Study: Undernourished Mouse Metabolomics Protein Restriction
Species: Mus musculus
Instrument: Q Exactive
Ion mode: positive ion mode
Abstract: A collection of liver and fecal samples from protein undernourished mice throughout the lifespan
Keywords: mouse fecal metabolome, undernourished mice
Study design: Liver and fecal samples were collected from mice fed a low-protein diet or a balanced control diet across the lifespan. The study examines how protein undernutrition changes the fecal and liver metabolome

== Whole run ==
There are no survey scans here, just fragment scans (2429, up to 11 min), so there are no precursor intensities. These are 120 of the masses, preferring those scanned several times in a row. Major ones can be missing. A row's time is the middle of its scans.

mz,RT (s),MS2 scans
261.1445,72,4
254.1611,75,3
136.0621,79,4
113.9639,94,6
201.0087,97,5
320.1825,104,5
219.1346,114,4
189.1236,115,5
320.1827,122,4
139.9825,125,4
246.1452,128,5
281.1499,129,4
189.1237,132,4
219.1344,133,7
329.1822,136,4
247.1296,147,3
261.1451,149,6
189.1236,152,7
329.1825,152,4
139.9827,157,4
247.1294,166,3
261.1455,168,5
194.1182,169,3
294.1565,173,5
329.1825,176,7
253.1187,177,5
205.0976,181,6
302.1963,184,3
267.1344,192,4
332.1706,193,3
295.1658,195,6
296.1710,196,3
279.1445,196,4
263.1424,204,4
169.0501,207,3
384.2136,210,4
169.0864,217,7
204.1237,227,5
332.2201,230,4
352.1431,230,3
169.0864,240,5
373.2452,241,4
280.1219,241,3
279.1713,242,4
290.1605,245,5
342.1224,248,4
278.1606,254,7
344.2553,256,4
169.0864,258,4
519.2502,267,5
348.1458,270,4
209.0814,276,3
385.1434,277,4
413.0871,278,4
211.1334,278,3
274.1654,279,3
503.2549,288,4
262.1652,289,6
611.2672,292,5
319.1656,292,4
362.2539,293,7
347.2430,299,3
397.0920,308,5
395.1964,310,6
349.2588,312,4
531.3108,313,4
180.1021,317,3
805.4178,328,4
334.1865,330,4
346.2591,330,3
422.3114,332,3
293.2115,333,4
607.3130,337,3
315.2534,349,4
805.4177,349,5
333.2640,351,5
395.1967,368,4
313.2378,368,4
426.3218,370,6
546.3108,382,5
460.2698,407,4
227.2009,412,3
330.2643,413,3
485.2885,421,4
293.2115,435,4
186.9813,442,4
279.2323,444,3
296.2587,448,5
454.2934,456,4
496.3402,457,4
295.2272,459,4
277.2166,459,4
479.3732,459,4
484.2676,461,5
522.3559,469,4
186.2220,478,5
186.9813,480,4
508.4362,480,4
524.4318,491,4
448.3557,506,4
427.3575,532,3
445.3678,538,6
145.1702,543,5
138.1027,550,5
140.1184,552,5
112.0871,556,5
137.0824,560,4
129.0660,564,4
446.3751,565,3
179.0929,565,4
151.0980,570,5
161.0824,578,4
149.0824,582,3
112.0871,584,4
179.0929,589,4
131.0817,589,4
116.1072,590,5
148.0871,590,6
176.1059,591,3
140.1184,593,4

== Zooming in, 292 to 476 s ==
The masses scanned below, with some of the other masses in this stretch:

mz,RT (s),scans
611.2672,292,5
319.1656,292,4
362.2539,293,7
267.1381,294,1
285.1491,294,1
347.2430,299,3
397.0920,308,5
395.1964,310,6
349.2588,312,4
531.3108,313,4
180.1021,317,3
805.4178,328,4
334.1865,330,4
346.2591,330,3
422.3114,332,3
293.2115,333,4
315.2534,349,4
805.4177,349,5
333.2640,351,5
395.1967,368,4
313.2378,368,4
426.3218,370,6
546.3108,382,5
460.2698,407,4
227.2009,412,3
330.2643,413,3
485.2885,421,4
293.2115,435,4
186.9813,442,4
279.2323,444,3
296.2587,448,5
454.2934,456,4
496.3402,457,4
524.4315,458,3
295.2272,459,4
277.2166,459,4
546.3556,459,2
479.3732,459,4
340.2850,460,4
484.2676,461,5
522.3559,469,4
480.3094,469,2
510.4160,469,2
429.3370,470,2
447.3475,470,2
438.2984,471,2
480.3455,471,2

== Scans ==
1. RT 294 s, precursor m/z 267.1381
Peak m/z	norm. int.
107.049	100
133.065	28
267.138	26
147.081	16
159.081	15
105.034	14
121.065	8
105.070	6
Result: Composition C18H19O2+; not identified further.
Peak formulas, by exact mass:
  105.034 C7H5O+ loss of C11H14O
  105.070 C8H9+ loss of C10H10O2
  107.049 C7H7O+ loss of C11H12O
  121.065 C8H9O+ loss of C10H10O
  133.065 C9H9O+ loss of C9H10O
  147.081 C10H11O+ loss of C8H8O
  159.081 C11H11O+ loss of C7H8O
  267.138 precursor

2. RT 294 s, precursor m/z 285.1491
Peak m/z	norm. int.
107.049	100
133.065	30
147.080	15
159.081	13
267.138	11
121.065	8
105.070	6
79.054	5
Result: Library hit: Enterodiol; C18H22O4; [M+H-H2O]+; OCC(Cc1cccc(O)c1)C(CO)Cc1cccc(O)c1.
Peak formulas, by exact mass:
  79.054 C6H7+
  105.070 C8H9+ loss of C10H12O3
  107.049 C7H7O+ loss of C11H14O2
  121.065 C8H9O+ loss of C10H12O2
  133.065 C9H9O+ loss of C9H12O2
  147.080 C10H11O+ loss of C8H10O2
  159.081 C11H11O+ loss of C7H10O2
  267.138 C18H19O2+ loss of H2O

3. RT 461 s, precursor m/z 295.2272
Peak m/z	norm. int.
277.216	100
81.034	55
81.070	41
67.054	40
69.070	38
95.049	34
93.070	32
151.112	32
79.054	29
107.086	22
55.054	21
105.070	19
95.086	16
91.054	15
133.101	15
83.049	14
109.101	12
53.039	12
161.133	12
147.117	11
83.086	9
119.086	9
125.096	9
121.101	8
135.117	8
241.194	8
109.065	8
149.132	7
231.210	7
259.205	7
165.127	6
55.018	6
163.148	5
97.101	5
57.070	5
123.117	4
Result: Composition C18H31O3+; not identified further.
Peak formulas, by exact mass:
  53.039 C4H5+
  55.018 C3H3O+
  55.054 C4H7+
  57.070 C4H9+
  67.054 C5H7+
  69.070 C5H9+
  79.054 C6H7+
  81.034 C5H5O+
  81.070 C6H9+
  83.049 C5H7O+
  83.086 C6H11+
  91.054 C7H7+
  93.070 C7H9+
  95.049 C6H7O+
  95.086 C7H11+
  97.101 C7H13+ loss of C11H18O3
  105.070 C8H9+ loss of C10H22O3
  107.086 C8H11+ loss of C10H20O3
  109.065 C7H9O+ loss of C11H22O2
  109.101 C8H13+ loss of C10H18O3
  119.086 C9H11+ loss of C9H20O3
  121.101 C9H13+ loss of C9H18O3
  123.117 C9H15+ loss of C9H16O3
  125.096 C8H13O+ loss of C10H18O2
  133.101 C10H13+ loss of C8H18O3
  135.117 C10H15+ loss of C8H16O3
  147.117 C11H15+ loss of C7H16O3
  149.132 C11H17+ loss of C7H14O3
  151.112 C10H15O+ loss of C8H16O2
  161.133 C12H17+ loss of C6H14O3
  163.148 C12H19+ loss of C6H12O3
  165.127 C11H17O+ loss of C7H14O2
  231.210 C17H27+ loss of CH2O2 + H2O
  241.194 C18H25+ loss of 3 H2O
  259.205 C18H27O+ loss of 2 H2O
  277.216 C18H29O2+ loss of H2O

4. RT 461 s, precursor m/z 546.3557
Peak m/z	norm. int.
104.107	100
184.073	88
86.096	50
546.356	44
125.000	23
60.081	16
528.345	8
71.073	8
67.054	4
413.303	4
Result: Lipid: LPC 20:3 (C28H52NO7P, [M+H]+). Double-bond position and branching are not determined.
Peak formulas, by exact mass:
  60.081 C3H10N+
  67.054 C5H7+
  86.096 C5H12N+
  104.107 C5H14NO+
  125.000 C2H6O4P+
  184.073 C5H15NO4P+
  413.303 C20H46O6P+ loss of C8H7NO
  528.345 C28H51NO6P+ loss of H2O
  546.356 precursor

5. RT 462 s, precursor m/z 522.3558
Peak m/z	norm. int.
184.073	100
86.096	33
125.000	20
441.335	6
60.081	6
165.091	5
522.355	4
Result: Level 3: LPC 18:1 | C26H52NO7P | [M+H]+.
Peak formulas, by exact mass:
  60.081 C3H10N+
  86.096 C5H12N+
  125.000 C2H6O4P+
  165.091 C10H13O2+
  184.073 C5H15NO4P+
  441.335 C22H50O6P+ loss of C4H3NO
  522.355 precursor

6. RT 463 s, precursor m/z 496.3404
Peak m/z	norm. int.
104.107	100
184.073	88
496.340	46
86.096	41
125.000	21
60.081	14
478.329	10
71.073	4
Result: Fragments are those of a lysophosphatidylcholine. Mass fits LPC 16:0, C24H50NO7P, as [M+H]+.
Peak formulas, by exact mass:
  60.081 C3H10N+
  86.096 C5H12N+
  104.107 C5H14NO+
  125.000 C2H6O4P+
  184.073 C5H15NO4P+
  478.329 C24H49NO6P+ loss of H2O
  496.340 precursor

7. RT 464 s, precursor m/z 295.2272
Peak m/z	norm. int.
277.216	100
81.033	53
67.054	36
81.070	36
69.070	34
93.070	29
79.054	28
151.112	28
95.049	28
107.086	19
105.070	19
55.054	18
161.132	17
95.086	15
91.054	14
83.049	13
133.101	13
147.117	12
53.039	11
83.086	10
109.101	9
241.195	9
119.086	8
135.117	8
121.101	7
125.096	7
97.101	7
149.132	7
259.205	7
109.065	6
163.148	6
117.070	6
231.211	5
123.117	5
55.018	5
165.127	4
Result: Composition C18H31O3+; not identified further.
Peak formulas, by exact mass:
  53.039 C4H5+
  55.018 C3H3O+
  55.054 C4H7+
  67.054 C5H7+
  69.070 C5H9+
  79.054 C6H7+
  81.033 C5H5O+
  81.070 C6H9+
  83.049 C5H7O+
  83.086 C6H11+
  91.054 C7H7+
  93.070 C7H9+
  95.049 C6H7O+
  95.086 C7H11+
  97.101 C7H13+ loss of C11H18O3
  105.070 C8H9+ loss of C10H22O3
  107.086 C8H11+ loss of C10H20O3
  109.065 C7H9O+ loss of C11H22O2
  109.101 C8H13+ loss of C10H18O3
  117.070 C9H9+
  119.086 C9H11+ loss of C9H20O3
  121.101 C9H13+ loss of C9H18O3
  123.117 C9H15+ loss of C9H16O3
  125.096 C8H13O+ loss of C10H18O2
  133.101 C10H13+ loss of C8H18O3
  135.117 C10H15+ loss of C8H16O3
  147.117 C11H15+ loss of C7H16O3
  149.132 C11H17+ loss of C7H14O3
  151.112 C10H15O+ loss of C8H16O2
  161.132 C12H17+ loss of C6H14O3
  163.148 C12H19+ loss of C6H12O3
  165.127 C11H17O+ loss of C7H14O2
  231.211 C17H27+ loss of CH2O2 + H2O
  241.195 C18H25+ loss of 3 H2O
  259.205 C18H27O+ loss of 2 H2O
  277.216 C18H29O2+ loss of H2O

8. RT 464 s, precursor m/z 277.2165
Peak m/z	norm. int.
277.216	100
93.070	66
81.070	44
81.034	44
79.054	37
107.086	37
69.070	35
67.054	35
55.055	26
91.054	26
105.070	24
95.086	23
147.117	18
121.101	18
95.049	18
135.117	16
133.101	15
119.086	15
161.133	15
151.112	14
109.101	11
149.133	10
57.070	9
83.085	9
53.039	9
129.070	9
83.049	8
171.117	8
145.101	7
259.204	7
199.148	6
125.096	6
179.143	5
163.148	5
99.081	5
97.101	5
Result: Composition C18H29O2+; not identified further.
Peak formulas, by exact mass:
  53.039 C4H5+
  55.055 C4H7+
  57.070 C4H9+
  67.054 C5H7+
  69.070 C5H9+
  79.054 C6H7+ loss of C12H22O2
  81.034 C5H5O+ loss of C13H24O
  81.070 C6H9+ loss of C12H20O2
  83.049 C5H7O+ loss of C13H22O
  83.085 C6H11+ loss of C12H18O2
  91.054 C7H7+ loss of C11H22O2
  93.070 C7H9+ loss of C11H20O2
  95.049 C6H7O+ loss of C12H22O
  95.086 C7H11+ loss of C11H18O2
  97.101 C7H13+ loss of C11H16O2
  99.081 C6H11O+ loss of C12H18O
  105.070 C8H9+ loss of C10H20O2
  107.086 C8H11+ loss of C10H18O2
  109.101 C8H13+ loss of C10H16O2
  119.086 C9H11+ loss of C9H18O2
  121.101 C9H13+ loss of C9H16O2
  125.096 C8H13O+ loss of C10H16O
  129.070 C10H9+
  133.101 C10H13+ loss of C8H16O2
  135.117 C10H15+ loss of C8H14O2
  145.101 C11H13+ loss of C7H16O2
  147.117 C11H15+ loss of C7H14O2
  149.133 C11H17+ loss of C7H12O2
  151.112 C10H15O+ loss of C8H14O
  161.133 C12H17+ loss of C6H12O2
  163.148 C12H19+ loss of C6H10O2
  179.143 C12H19O+ loss of C6H10O
  199.148 C15H19+
  277.216 precursor

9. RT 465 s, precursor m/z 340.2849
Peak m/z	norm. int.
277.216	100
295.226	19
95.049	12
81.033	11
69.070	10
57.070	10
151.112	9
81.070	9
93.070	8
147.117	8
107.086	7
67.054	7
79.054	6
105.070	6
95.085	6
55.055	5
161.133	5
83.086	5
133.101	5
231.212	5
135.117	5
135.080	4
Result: Composition C20H38NO3+; not identified further.
Peak formulas, by exact mass:
  55.055 C4H7+
  57.070 C4H9+
  67.054 C5H7+
  69.070 C5H9+
  79.054 C6H7+
  81.033 C5H5O+
  81.070 C6H9+
  83.086 C6H11+
  93.070 C7H9+
  95.049 C6H7O+
  95.085 C7H11+
  105.070 C8H9+
  107.086 C8H11+
  133.101 C10H13+
  135.080 C9H11O+
  135.117 C10H15+
  147.117 C11H15+
  151.112 C10H15O+ loss of C10H23NO2
  161.133 C12H17+
  231.212 C17H27+
  277.216 C18H29O2+
  295.226 C18H31O3+ loss of C2H7N

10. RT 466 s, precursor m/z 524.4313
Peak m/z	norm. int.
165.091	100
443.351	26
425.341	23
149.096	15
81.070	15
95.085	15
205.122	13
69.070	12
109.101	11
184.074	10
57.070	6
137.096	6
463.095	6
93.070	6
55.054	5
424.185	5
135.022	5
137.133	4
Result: Composition C31H58NO5+; not identified further. Class: Prenol lipids.
Peak formulas, by exact mass:
  55.054 C4H7+
  57.070 C4H9+
  69.070 C5H9+
  81.070 C6H9+
  93.070 C7H9+
  95.085 C7H11+
  109.101 C8H13+
  137.096 C9H13O+
  137.133 C10H17+
  149.096 C10H13O+
  165.091 C10H13O2+
  205.122 C13H17O2+
  425.341 C29H45O2+
  443.351 C29H47O3+

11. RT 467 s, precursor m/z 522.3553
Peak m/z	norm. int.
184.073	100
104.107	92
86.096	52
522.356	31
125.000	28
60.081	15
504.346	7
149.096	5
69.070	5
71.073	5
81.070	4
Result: Level 3: LPC 18:1 | C26H52NO7P | [M+H]+.
Peak formulas, by exact mass:
  60.081 C3H10N+
  69.070 C5H9+
  81.070 C6H9+
  86.096 C5H12N+
  104.107 C5H14NO+
  125.000 C2H6O4P+
  149.096 C10H13O+
  184.073 C5H15NO4P+
  504.346 C26H51NO6P+ loss of H2O
  522.356 precursor

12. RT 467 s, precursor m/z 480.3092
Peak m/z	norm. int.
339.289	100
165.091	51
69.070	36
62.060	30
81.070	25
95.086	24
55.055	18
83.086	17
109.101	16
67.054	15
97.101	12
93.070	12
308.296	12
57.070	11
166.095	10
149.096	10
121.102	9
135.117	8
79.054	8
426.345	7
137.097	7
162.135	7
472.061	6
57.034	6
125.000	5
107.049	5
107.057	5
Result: LPE 18:1, C23H46NO7P, [M+H]+; lysophosphatidylethanolamine by its class-specific fragments.
Peak formulas, by exact mass:
  55.055 C4H7+
  57.034 C3H5O+
  57.070 C4H9+
  62.060 C2H8NO+
  67.054 C5H7+
  69.070 C5H9+
  79.054 C6H7+
  81.070 C6H9+
  83.086 C6H11+
  93.070 C7H9+
  95.086 C7H11+
  97.101 C7H13+
  107.049 C7H7O+
  109.101 C8H13+
  121.102 C9H13+
  135.117 C10H15+
  137.097 C9H13O+
  149.096 C10H13O+
  165.091 C10H13O2+
  308.296 C20H38NO+ loss of C3H9O6P
  339.289 C21H39O3+ loss of C2H8NO4P

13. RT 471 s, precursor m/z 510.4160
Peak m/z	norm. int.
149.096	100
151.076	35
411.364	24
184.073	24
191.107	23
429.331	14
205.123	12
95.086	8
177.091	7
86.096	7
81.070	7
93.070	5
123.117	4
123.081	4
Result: The ion is best explained as C30H56NO5+.
Peak formulas, by exact mass:
  81.070 C6H9+
  93.070 C7H9+
  95.086 C7H11+
  123.081 C8H11O+
  123.117 C9H15+
  149.096 C10H13O+
  151.076 C9H11O2+
  177.091 C11H13O2+
  191.107 C12H15O2+
  205.123 C13H17O2+
  411.364 C29H47O+

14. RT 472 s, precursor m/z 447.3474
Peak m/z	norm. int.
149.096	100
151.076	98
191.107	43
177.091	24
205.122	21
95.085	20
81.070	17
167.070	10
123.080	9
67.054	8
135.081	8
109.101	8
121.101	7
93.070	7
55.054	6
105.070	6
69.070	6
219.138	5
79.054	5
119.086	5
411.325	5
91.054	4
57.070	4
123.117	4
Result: Composition C28H47O4+; not identified further. Class: Prenol lipids.
Peak formulas, by exact mass:
  55.054 C4H7+
  57.070 C4H9+
  67.054 C5H7+
  69.070 C5H9+
  79.054 C6H7+
  81.070 C6H9+
  91.054 C7H7+
  93.070 C7H9+
  95.085 C7H11+
  105.070 C8H9+
  109.101 C8H13+
  119.086 C9H11+
  121.101 C9H13+
  123.080 C8H11O+
  123.117 C9H15+
  135.081 C9H11O+
  149.096 C10H13O+
  151.076 C9H11O2+
  167.070 C9H11O3+
  177.091 C11H13O2+
  191.107 C12H15O2+
  205.122 C13H17O2+
  219.138 C14H19O2+
  411.325 C28H43O2+ loss of 2 H2O

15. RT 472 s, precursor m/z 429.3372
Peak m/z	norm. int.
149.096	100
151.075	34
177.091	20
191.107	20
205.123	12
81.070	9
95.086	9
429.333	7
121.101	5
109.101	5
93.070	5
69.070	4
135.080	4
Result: Composition C28H45O3+; not identified further.
Peak formulas, by exact mass:
  69.070 C5H9+
  81.070 C6H9+
  93.070 C7H9+
  95.086 C7H11+
  109.101 C8H13+
  121.101 C9H13+
  135.080 C9H11O+
  149.096 C10H13O+
  151.075 C9H11O2+
  177.091 C11H13O2+
  191.107 C12H15O2+
  205.123 C13H17O2+
  429.333 precursor

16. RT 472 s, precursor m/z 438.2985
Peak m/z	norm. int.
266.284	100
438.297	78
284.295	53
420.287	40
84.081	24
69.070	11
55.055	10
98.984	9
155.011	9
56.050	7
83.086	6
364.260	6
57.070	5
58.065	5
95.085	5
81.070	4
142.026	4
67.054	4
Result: C21H44NO6P, [M+H]+: LPE O-16:1 or an isomer (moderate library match).
Peak formulas, by exact mass:
  81.070 C6H9+
  83.086 C6H11+
  84.081 C5H10N+
  95.085 C7H11+
  98.984 H4O4P+
  142.026 C2H9NO4P+
  155.011 C3H8O5P+
  266.284 C18H36N+ loss of C3H9O6P
  284.295 C18H38NO+ loss of C3H7O5P
  420.287 C21H43NO5P+ loss of H2O
  438.297 precursor

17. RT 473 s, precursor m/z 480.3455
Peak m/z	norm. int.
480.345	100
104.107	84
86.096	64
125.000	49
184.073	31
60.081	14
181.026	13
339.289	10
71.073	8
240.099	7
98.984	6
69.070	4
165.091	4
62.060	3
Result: Composition C24H51NO6P+; not identified further. Class: Glycerophospholipids.
Peak formulas, by exact mass:
  60.081 C3H10N+
  62.060 C2H8NO+
  69.070 C5H9+
  86.096 C5H12N+
  98.984 H4O4P+
  104.107 C5H14NO+
  125.000 C2H6O4P+
  165.091 C10H13O2+
  181.026 C5H10O5P+
  184.073 C5H15NO4P+
  240.099 C8H19NO5P+
  339.289 C21H39O3+
  480.345 precursor

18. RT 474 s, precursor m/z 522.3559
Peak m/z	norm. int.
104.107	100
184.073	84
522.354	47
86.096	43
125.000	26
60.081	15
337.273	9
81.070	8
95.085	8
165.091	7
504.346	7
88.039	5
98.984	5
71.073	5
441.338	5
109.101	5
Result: Lipid: LPC 18:1 (C26H52NO7P, [M+H]+).
Peak formulas, by exact mass:
  60.081 C3H10N+
  81.070 C6H9+
  86.096 C5H12N+
  88.039 C3H6NO2+
  95.085 C7H11+
  98.984 H4O4P+
  104.107 C5H14NO+
  109.101 C8H13+
  125.000 C2H6O4P+
  165.091 C10H13O2+
  184.073 C5H15NO4P+
  337.273 C21H37O3+
  504.346 C26H51NO6P+ loss of H2O
  522.354 precursor

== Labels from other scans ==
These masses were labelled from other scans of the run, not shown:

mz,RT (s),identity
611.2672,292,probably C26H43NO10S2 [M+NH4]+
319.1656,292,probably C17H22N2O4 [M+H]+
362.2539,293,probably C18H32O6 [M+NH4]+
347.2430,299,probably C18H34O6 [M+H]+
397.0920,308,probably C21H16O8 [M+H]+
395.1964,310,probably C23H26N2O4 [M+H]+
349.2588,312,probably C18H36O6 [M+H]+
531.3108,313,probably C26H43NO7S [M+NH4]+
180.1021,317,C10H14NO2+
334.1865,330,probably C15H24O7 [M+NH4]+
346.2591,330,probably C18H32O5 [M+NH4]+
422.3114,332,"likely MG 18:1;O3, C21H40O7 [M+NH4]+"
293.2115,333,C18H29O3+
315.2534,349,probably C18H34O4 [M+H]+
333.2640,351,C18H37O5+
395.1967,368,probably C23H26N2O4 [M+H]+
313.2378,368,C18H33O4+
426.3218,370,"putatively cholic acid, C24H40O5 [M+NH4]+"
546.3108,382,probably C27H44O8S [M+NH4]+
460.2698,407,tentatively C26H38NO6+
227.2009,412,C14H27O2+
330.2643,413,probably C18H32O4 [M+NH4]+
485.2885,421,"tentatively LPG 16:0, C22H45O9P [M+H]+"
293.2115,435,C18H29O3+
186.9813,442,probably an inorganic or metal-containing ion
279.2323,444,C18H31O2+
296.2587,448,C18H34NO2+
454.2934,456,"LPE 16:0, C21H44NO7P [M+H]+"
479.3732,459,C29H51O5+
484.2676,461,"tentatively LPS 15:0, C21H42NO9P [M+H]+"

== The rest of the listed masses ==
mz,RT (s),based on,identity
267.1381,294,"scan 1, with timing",probably [M+H-2H2O]+ of the molecule that gives 285.1491 (putatively Enterodiol)
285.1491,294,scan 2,"putatively Enterodiol, C18H22O4 [M+H-H2O]+"
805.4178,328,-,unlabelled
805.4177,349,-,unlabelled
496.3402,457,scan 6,"LPC 16:0, C24H50NO7P [M+H]+"
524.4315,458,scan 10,C31H58NO5+
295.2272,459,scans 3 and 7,C18H31O3+
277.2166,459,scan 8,C18H29O2+
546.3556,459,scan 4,"LPC 20:3, C28H52NO7P [M+H]+"
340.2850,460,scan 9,C20H38NO3+
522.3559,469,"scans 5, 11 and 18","LPC 18:1, C26H52NO7P [M+H]+"
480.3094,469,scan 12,"LPE 18:1, C23H46NO7P [M+H]+"
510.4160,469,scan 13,C30H56NO5+
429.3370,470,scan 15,C28H45O3+
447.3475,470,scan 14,C28H47O4+
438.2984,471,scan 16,"tentatively LPE O-16:1 or an isomer, C21H44NO6P [M+H]+"
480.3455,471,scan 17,C24H51NO6P+

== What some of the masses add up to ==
- At 294 s, 2 masses probably come from one molecule, putatively Enterodiol (C18H22O4): 285.1491 [M+H-H2O]+ and 267.1381 [M+H-2H2O]+.